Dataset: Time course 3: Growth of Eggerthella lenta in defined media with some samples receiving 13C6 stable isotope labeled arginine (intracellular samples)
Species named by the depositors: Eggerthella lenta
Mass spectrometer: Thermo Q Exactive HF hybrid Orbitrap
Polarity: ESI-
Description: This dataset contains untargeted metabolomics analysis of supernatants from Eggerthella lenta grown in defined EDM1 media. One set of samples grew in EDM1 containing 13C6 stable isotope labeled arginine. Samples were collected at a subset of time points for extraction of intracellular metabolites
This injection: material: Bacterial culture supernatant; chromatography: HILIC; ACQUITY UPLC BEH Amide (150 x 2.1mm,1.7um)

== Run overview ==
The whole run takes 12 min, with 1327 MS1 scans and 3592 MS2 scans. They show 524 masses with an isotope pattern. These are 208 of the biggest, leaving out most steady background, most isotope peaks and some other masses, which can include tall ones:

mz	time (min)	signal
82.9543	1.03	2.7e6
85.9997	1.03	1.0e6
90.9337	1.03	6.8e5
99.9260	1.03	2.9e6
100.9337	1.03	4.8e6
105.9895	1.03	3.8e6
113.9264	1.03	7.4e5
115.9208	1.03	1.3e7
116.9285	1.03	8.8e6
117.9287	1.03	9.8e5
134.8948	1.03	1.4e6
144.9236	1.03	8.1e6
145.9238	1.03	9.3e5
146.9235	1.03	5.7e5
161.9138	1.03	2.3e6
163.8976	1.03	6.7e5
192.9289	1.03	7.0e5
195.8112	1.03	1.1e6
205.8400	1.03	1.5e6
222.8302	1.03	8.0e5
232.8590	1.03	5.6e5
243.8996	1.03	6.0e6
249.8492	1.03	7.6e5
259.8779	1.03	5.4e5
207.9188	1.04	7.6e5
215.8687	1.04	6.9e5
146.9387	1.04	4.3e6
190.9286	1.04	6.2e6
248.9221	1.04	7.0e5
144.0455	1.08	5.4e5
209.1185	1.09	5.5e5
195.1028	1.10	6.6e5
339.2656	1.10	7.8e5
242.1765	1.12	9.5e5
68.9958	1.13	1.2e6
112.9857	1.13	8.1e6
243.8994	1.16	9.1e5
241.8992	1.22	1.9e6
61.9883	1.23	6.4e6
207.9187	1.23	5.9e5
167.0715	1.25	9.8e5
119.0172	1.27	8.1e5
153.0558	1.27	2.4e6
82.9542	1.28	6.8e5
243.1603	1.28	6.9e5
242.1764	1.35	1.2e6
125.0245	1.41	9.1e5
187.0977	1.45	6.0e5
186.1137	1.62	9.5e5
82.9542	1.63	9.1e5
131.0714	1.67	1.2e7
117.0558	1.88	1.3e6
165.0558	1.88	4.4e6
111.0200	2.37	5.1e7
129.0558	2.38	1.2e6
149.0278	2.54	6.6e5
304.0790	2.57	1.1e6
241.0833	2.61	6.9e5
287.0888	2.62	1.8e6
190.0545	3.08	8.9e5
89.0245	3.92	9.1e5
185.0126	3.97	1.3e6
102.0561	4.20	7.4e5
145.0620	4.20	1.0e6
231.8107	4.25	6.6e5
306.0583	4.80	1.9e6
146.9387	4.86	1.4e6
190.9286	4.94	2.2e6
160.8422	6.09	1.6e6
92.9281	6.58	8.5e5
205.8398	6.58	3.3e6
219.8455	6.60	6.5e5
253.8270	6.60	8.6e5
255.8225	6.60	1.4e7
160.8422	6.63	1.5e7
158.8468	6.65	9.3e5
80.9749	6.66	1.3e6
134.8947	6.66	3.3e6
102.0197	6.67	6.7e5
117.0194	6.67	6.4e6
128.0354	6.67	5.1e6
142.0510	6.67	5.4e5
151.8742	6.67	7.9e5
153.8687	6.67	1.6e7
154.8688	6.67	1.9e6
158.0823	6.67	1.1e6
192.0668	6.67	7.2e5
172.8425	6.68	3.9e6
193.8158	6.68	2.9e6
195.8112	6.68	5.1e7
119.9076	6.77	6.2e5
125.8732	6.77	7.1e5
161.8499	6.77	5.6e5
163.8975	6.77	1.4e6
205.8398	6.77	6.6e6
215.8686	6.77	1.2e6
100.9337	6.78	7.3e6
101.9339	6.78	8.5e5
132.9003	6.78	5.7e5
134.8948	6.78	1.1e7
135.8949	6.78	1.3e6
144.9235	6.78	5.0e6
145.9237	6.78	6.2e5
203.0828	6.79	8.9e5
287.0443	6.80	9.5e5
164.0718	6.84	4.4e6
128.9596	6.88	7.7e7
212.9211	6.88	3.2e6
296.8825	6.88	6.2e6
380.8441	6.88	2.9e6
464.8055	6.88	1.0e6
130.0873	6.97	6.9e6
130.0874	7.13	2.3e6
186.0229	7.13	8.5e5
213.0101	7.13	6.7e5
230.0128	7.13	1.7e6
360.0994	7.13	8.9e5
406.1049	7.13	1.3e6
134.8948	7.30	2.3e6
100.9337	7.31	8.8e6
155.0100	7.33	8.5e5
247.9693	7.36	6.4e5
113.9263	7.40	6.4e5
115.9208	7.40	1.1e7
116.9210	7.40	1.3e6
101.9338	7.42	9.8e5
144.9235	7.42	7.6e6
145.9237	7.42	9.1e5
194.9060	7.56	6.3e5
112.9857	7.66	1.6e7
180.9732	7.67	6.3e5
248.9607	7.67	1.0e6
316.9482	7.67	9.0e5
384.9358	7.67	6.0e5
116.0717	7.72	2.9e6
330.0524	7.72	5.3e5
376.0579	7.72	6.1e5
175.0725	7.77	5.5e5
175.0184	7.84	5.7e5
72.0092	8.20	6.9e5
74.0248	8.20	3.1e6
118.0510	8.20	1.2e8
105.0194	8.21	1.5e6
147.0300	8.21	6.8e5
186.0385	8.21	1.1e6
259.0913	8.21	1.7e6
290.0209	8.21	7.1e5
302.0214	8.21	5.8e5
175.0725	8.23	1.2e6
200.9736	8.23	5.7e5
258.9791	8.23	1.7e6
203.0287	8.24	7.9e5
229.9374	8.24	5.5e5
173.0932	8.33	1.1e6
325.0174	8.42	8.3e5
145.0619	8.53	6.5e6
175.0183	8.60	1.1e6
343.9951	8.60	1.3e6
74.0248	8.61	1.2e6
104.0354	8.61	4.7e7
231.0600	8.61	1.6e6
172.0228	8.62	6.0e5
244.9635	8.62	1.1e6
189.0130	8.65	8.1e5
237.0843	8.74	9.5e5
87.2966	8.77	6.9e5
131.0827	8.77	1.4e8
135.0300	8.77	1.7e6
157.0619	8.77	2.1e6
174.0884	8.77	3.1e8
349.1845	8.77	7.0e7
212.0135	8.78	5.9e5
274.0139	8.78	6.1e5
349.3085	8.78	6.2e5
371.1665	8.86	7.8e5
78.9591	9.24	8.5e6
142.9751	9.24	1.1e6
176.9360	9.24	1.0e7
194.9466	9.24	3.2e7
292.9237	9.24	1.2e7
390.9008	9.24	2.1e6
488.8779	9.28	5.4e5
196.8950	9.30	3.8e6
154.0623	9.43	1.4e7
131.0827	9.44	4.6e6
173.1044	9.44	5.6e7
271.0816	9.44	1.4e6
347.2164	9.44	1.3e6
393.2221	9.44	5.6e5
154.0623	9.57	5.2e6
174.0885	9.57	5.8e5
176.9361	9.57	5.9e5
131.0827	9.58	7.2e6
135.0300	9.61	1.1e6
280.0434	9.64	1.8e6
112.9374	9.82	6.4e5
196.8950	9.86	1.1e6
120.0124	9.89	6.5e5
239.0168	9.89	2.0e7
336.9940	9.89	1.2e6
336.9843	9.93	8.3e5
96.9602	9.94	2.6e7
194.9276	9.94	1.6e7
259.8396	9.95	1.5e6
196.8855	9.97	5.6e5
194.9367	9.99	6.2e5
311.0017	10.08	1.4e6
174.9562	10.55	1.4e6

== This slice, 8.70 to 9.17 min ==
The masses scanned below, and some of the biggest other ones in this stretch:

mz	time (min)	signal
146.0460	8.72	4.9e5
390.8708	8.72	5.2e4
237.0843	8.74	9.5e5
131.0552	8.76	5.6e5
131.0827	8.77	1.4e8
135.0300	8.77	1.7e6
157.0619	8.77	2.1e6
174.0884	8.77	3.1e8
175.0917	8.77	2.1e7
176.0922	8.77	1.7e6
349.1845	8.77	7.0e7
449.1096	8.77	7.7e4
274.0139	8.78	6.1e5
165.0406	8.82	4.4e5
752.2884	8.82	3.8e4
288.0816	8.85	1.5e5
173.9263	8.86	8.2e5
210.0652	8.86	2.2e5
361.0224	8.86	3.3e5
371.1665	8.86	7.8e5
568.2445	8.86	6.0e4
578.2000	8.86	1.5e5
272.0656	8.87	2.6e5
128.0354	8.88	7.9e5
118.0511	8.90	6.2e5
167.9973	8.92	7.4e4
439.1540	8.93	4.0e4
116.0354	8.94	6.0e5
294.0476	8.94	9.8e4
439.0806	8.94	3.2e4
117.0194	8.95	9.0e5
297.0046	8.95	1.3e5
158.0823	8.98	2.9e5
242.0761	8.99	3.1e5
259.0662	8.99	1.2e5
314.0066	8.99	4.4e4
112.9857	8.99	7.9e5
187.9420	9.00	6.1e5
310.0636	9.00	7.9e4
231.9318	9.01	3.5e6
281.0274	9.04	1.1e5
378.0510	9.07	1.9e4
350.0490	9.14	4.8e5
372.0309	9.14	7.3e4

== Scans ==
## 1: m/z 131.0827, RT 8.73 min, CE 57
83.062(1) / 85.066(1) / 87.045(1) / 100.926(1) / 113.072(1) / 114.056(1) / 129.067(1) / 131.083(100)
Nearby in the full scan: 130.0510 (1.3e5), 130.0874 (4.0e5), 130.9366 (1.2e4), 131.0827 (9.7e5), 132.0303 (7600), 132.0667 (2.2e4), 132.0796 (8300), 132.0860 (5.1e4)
Ion formula C5H11N2O2-; adduct and structure open.
Peak formulas, by exact mass:
- 131.083 = C5H11N2O2- precursor
- 114.056 = C5H8NO2- (loss of NH3)
- 113.072 = C5H9N2O- (loss of H2O)
- 87.045 = C4H7O2- (loss of CH4N2)
- 83.062 = C4H7N2- (loss of CH4O2)

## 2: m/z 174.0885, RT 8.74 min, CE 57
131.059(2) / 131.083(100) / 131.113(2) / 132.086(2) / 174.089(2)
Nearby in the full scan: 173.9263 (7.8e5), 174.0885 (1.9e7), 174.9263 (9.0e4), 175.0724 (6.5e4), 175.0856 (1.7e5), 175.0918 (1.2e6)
Ion C6H12N3O3-, likely [M-H]- of C6H13N3O3; structure open.
Structure candidates for C6H13N3O3 [M-H]-, most likely first:
- 0.14 Citrulline, NC(=O)NCCCC(N)C(=O)O
- 0.03 5-amino-2-(carbamoylamino)pentanoic acid, NCCCC(NC(N)=O)C(=O)O
- 0.83 not listed
Peak formulas, by exact mass:
- 174.089 = C6H12N3O3- precursor
- 131.083 = C5H11N2O2- (loss of HNCO)

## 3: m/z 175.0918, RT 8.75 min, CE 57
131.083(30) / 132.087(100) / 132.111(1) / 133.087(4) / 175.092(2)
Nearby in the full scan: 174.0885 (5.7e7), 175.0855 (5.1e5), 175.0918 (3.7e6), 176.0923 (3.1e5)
Ion formula probably C6H12N3O3-. The selected precursor is its M+1 isotope peak.

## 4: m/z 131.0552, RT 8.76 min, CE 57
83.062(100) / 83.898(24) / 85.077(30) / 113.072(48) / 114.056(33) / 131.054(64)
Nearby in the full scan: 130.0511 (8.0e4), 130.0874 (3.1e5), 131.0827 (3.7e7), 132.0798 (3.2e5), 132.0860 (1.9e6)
No confident match or formula. The spectrum may be mixed.

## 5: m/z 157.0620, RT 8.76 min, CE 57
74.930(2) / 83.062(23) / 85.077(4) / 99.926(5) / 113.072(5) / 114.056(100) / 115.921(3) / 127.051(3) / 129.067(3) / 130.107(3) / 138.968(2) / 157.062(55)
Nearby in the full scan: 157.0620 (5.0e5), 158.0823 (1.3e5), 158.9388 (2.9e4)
Ion C6H9N2O3-, likely [M-H]- of C6H10N2O3; structure open.
Structure candidates for C6H10N2O3 [M-H]-, most likely first:
- 0.18 2-oxo-1,3-diazepane-4-carboxylic acid, O=C1NCCCC(C(=O)O)N1
- 0.09 1-formamidopyrrolidine-2-carboxylic acid, O=CNN1CCCC1C(=O)O (in silico)
- 0.06 5-amino-2-isocyanatopentanoic acid, NCCCC(N=C=O)C(=O)O
- 0.67 not listed
Peak formulas, by exact mass:
- 157.062 = C6H9N2O3- precursor
- 114.056 = C5H8NO2- (loss of HNCO)
- 113.072 = C5H9N2O- (loss of CO2)
- 83.062 = C4H7N2- (loss of C2H2O3)

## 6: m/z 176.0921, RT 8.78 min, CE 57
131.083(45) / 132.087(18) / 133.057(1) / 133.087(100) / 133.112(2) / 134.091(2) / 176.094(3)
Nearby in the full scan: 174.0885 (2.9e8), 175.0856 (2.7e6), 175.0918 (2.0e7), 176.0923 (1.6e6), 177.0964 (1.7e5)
Mass differences fit HNCO to 133.087.

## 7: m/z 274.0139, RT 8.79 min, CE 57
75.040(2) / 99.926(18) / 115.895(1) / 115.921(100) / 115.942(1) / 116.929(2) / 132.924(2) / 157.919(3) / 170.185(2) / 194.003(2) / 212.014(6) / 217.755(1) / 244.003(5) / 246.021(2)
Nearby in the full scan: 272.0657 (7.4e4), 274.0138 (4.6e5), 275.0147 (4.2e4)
Likely inorganic or metal-containing ion.

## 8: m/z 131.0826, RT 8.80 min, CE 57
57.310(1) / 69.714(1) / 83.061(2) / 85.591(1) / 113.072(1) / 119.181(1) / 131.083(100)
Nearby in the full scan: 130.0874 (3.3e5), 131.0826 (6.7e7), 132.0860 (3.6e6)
Elutes with scan 2, which has this ion among its fragments, so it may be a piece formed before the scan. From this scan alone: Ion formula C5H11N2O2-; adduct and structure open.

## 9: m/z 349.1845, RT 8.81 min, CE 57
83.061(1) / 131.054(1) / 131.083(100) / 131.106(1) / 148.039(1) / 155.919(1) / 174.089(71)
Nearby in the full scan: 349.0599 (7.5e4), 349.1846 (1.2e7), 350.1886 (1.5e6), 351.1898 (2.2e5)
Comes out with scan 2, and the two masses fit one molecule, C6H13N3O3, as [M-H]- there and [2M-H]- here. That would make the ion C12H25N6O6-.
Peak formulas, by exact mass:
- 174.089 = C6H12N3O3- (loss of C6H13N3O3)
- 131.083 = C5H11N2O2-

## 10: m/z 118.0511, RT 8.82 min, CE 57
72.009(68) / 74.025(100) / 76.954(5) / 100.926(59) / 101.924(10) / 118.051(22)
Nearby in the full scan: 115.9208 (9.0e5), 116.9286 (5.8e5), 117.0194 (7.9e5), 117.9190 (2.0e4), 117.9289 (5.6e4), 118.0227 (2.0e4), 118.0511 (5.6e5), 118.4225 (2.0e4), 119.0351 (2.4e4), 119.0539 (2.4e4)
[M-H]- of C4H9NO3, probably threonine, CC(O)C(N)C(=O)O.
Structure candidates for C4H9NO3 [M-H]-, most likely first:
- 0.90 threonine, CC(O)C(N)C(=O)O
- 0.04 2,3-dihydroxybutanamide, CC(O)C(O)C(N)=O
- 0.06 not listed
Peak formulas, by exact mass:
- 118.051 = C4H8NO3- precursor
- 74.025 = C2H4NO2- glycinate
- 72.009 = C2H2NO2- (loss of C2H6O)

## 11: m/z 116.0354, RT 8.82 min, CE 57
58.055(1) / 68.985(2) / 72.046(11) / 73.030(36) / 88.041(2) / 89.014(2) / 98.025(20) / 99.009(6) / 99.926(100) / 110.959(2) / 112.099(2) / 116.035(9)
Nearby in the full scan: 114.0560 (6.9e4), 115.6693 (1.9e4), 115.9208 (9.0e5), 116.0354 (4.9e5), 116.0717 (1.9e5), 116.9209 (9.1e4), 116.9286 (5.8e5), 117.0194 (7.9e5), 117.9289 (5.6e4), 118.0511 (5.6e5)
Ion formula C4H6NO3-; adduct and structure open. The spectrum may be mixed.

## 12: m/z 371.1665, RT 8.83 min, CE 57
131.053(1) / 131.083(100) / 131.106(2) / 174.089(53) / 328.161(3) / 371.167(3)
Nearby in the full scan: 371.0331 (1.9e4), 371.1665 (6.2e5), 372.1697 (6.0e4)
Ion formula probably C12H24N6NaO6-. This ion alone may not settle the call.
Peak formulas, by exact mass:
- 371.167 = C12H24N6NaO6- precursor
- 174.089 = C6H12N3O3- (loss of C6H12N3NaO3)
- 131.083 = C5H11N2O2-

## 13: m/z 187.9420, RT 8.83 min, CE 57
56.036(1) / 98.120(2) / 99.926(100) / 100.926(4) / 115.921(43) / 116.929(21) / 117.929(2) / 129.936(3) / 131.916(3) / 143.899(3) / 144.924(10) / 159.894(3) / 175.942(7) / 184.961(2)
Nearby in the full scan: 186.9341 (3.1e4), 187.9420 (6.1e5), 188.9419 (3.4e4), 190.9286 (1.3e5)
Likely inorganic or metal-containing ion.

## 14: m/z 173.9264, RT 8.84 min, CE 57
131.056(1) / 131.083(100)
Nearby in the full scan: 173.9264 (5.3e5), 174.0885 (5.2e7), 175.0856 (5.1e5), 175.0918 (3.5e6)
Likely metal adduct ion. This scan alone may not settle the call. The spectrum may be mixed.

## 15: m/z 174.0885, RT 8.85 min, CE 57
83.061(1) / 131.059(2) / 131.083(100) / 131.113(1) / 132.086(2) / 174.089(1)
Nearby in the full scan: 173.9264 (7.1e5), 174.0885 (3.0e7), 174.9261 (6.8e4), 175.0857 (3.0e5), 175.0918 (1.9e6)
[M-H]- of C6H13N3O3, probably Citrulline, NC(=O)NCCCC(N)C(=O)O. Likely class: Carboxylic acids and derivatives. This scan alone may not settle the call.
Structure candidates for C6H13N3O3 [M-H]-, most likely first:
- 0.79 Citrulline, NC(=O)NCCCC(N)C(=O)O
- 0.21 not listed
Peak formulas, by exact mass:
- 174.089 = C6H12N3O3- precursor
- 131.083 = C5H11N2O2- (loss of HNCO)

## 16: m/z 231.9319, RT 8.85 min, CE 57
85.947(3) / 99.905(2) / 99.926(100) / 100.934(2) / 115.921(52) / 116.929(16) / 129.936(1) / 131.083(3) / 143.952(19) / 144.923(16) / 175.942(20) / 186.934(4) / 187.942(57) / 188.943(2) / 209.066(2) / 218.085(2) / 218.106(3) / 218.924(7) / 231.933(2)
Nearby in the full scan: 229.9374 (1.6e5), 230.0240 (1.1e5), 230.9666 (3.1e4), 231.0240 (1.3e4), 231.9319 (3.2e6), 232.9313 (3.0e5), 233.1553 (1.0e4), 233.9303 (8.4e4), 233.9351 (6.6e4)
Likely inorganic or metal-containing ion.

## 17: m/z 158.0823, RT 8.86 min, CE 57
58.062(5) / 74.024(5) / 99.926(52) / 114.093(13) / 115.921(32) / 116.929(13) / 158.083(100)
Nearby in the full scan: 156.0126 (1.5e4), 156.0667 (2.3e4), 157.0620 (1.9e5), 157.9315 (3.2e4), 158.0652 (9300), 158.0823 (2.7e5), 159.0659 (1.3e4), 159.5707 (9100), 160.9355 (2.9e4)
Likely inorganic or metal-containing ion.

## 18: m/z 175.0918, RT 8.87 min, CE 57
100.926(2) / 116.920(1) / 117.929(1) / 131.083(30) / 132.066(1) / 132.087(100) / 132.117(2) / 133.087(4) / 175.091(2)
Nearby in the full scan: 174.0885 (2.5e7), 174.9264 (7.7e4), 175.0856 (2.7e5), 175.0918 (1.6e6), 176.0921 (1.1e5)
Ion formula probably C6H12N3O3-. The selected precursor is its M+1 isotope peak.

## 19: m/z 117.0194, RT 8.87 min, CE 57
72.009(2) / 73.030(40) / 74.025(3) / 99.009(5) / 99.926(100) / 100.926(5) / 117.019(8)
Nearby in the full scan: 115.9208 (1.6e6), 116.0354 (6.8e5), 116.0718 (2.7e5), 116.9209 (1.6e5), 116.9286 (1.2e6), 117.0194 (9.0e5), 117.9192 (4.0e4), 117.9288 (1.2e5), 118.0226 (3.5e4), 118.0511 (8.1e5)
[M-H]- of C4H6O4, probably Succinic acid, O=C(O)CCC(=O)O. The spectrum may be mixed.

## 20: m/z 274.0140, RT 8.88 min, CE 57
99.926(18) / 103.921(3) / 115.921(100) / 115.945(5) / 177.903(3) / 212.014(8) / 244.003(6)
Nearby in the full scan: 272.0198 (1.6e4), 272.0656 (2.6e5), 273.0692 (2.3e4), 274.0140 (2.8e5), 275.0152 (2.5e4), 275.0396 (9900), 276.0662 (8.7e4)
Likely inorganic or metal-containing ion.

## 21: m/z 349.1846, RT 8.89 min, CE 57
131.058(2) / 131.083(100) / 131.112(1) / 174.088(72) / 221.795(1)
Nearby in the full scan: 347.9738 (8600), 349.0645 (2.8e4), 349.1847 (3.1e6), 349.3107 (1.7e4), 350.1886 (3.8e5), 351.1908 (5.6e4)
Appears at about the same time as scan 15, and together they fit one molecule, C6H13N3O3, as [M-H]- there and [2M-H]- here. That would make the ion C12H25N6O6-.
Peak formulas, by exact mass:
- 174.088 = C6H12N3O3- (loss of C6H13N3O3)
- 131.083 = C5H11N2O2-

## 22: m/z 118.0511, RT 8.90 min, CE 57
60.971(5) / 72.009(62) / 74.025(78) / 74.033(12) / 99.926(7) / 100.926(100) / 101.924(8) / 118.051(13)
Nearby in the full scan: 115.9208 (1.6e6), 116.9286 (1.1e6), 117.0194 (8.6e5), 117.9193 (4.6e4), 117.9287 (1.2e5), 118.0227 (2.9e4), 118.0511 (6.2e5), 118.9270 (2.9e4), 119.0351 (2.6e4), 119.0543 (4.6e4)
Ion formula C4H8NO3-; adduct and structure open.
Peak formulas, by exact mass:
- 118.051 = C4H8NO3- precursor
- 74.025 = C2H4NO2- (loss of C2H4O)
- 72.009 = C2H2NO2- (loss of C2H6O)

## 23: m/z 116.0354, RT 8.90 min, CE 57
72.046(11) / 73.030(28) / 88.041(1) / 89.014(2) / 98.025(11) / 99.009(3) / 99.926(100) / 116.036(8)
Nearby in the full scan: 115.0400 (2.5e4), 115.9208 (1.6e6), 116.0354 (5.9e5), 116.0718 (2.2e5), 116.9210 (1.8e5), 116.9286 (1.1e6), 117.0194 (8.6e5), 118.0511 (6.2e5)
Ion formula C4H6NO3-; adduct and structure open. Some main peaks are unassigned, so the spectrum may be mixed. The spectrum may be mixed.

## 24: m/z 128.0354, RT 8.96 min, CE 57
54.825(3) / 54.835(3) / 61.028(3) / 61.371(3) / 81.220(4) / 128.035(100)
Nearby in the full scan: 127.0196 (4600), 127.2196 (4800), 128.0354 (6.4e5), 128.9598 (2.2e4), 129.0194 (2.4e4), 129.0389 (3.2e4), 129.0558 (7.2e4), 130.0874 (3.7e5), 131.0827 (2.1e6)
Ion formula probably C5H6NO3-. This scan alone may not settle the call.

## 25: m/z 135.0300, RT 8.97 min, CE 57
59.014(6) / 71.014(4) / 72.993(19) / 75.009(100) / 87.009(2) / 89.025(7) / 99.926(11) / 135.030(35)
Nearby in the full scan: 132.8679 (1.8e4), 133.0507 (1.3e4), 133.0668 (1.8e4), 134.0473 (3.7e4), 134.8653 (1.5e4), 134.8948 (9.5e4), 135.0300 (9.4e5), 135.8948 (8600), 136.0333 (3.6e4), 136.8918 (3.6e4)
Level 2: Threonic acid | C4H8O5 | [M-H]- | O=C(O)C(O)C(O)CO.
Peak formulas, by exact mass:
- 135.030 = C4H7O5- precursor
- 89.025 = C3H5O3- (loss of CH2O2)
- 87.009 = C3H3O3- (loss of CH4O2)
- 75.009 = C2H3O3- (loss of C2H4O2)
- 72.993 = C2HO3- (loss of C2H6O2)
- 71.014 = C3H3O2- (loss of CH2O2 + H2O)
- 59.014 = C2H3O2- acetate or sugar cross-ring ion

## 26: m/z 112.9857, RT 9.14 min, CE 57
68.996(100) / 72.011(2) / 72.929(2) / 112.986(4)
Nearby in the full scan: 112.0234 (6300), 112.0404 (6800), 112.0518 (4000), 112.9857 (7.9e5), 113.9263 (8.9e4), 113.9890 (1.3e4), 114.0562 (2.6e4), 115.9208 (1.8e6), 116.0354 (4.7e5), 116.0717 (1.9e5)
[M-H]- of C2HF3O2; best candidate, uncertain: Trifluoroacetic acid, O=C(O)C(F)(F)F.
Structure candidates for C2HF3O2 [M-H]-, most likely first:
- 0.60 Trifluoroacetic acid, O=C(O)C(F)(F)F
- 0.06 2,2-difluoro-2-hydroxyacetyl fluoride, O=C(F)C(O)(F)F
- 0.04 3,3,4-trifluorodioxetane, FC1OOC1(F)F
- 0.30 not listed
Peak formulas, by exact mass:
- 112.986 = C2F3O2- precursor
- 68.996 = CF3- (loss of CO2)

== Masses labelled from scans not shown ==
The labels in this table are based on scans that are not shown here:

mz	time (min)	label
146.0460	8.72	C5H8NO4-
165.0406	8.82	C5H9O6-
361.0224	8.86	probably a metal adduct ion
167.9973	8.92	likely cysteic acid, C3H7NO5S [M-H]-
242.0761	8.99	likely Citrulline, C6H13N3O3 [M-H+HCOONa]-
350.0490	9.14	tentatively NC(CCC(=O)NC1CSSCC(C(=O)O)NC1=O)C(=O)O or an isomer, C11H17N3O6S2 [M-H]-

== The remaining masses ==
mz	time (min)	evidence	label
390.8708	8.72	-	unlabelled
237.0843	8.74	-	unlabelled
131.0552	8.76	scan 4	unlabelled
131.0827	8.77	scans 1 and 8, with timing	C5H11N2O2-, probably an in-source fragment of the molecule that gives 174.0884 (likely Citrulline)
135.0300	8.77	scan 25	putatively Threonic acid, C4H8O5 [M-H]-
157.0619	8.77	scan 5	probably C6H10N2O3 [M-H]-
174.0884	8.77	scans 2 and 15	likely Citrulline, C6H13N3O3 [M-H]-
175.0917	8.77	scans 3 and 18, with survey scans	probably an isotope peak of 174.0884
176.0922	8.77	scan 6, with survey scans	probably an isotope peak of 174.0884
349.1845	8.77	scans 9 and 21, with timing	probably [2M-H]- of the molecule that gives 174.0884 (likely Citrulline)
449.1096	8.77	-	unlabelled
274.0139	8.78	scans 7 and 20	probably an inorganic or metal-containing ion
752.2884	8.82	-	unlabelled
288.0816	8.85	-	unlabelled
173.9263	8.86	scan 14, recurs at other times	probably a metal adduct ion (perhaps background, or a peak's tail)
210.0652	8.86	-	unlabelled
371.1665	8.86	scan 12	tentatively C12H24N6NaO6-
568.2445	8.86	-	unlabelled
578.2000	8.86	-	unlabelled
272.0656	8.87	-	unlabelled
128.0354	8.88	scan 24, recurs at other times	tentatively C5H6NO3- (perhaps background, or a peak's tail)
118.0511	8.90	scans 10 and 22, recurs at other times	likely threonine, C4H9NO3 [M-H]- (perhaps background, or a peak's tail)
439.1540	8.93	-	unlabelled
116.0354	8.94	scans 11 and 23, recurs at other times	probably C4H6NO3- (the spectrum may be mixed) (perhaps background, or a peak's tail)
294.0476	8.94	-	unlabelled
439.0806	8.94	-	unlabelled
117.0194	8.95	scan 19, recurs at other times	likely Succinic acid, C4H6O4 [M-H]- (the spectrum may be mixed) (perhaps background, or a peak's tail)
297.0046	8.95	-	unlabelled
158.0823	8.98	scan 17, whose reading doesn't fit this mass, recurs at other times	unlabelled (perhaps background, or a peak's tail)
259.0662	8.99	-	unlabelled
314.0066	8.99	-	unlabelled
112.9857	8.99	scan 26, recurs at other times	tentatively Trifluoroacetic acid, C2HF3O2 [M-H]-, usually a lab contaminant (perhaps background, or a peak's tail)
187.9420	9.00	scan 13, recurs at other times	probably an inorganic or metal-containing ion (perhaps background, or a peak's tail)
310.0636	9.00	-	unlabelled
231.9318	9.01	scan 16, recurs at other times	probably an inorganic or metal-containing ion (perhaps background, or a peak's tail)
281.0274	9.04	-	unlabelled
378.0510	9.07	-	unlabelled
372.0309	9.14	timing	probably [M+Na-2H]- of the molecule that gives 350.0490 (tentatively NC(CCC(=O)NC1CSSCC(C(=O)O)NC1=O)C(=O)O or an isomer)

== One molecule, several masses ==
- At 8.77 min, 3 masses probably come from one molecule, likely Citrulline (C6H13N3O3): 174.0884 [M-H]-, 349.1845 [2M-H]- and 131.0827 fragment.
- At 9.14 min, 2 masses probably come from one molecule, tentatively NC(CCC(=O)NC1CSSCC(C(=O)O)NC1=O)C(=O)O or an isomer (C11H17N3O6S2): 350.0490 [M-H]- and 372.0309 [M+Na-2H]-.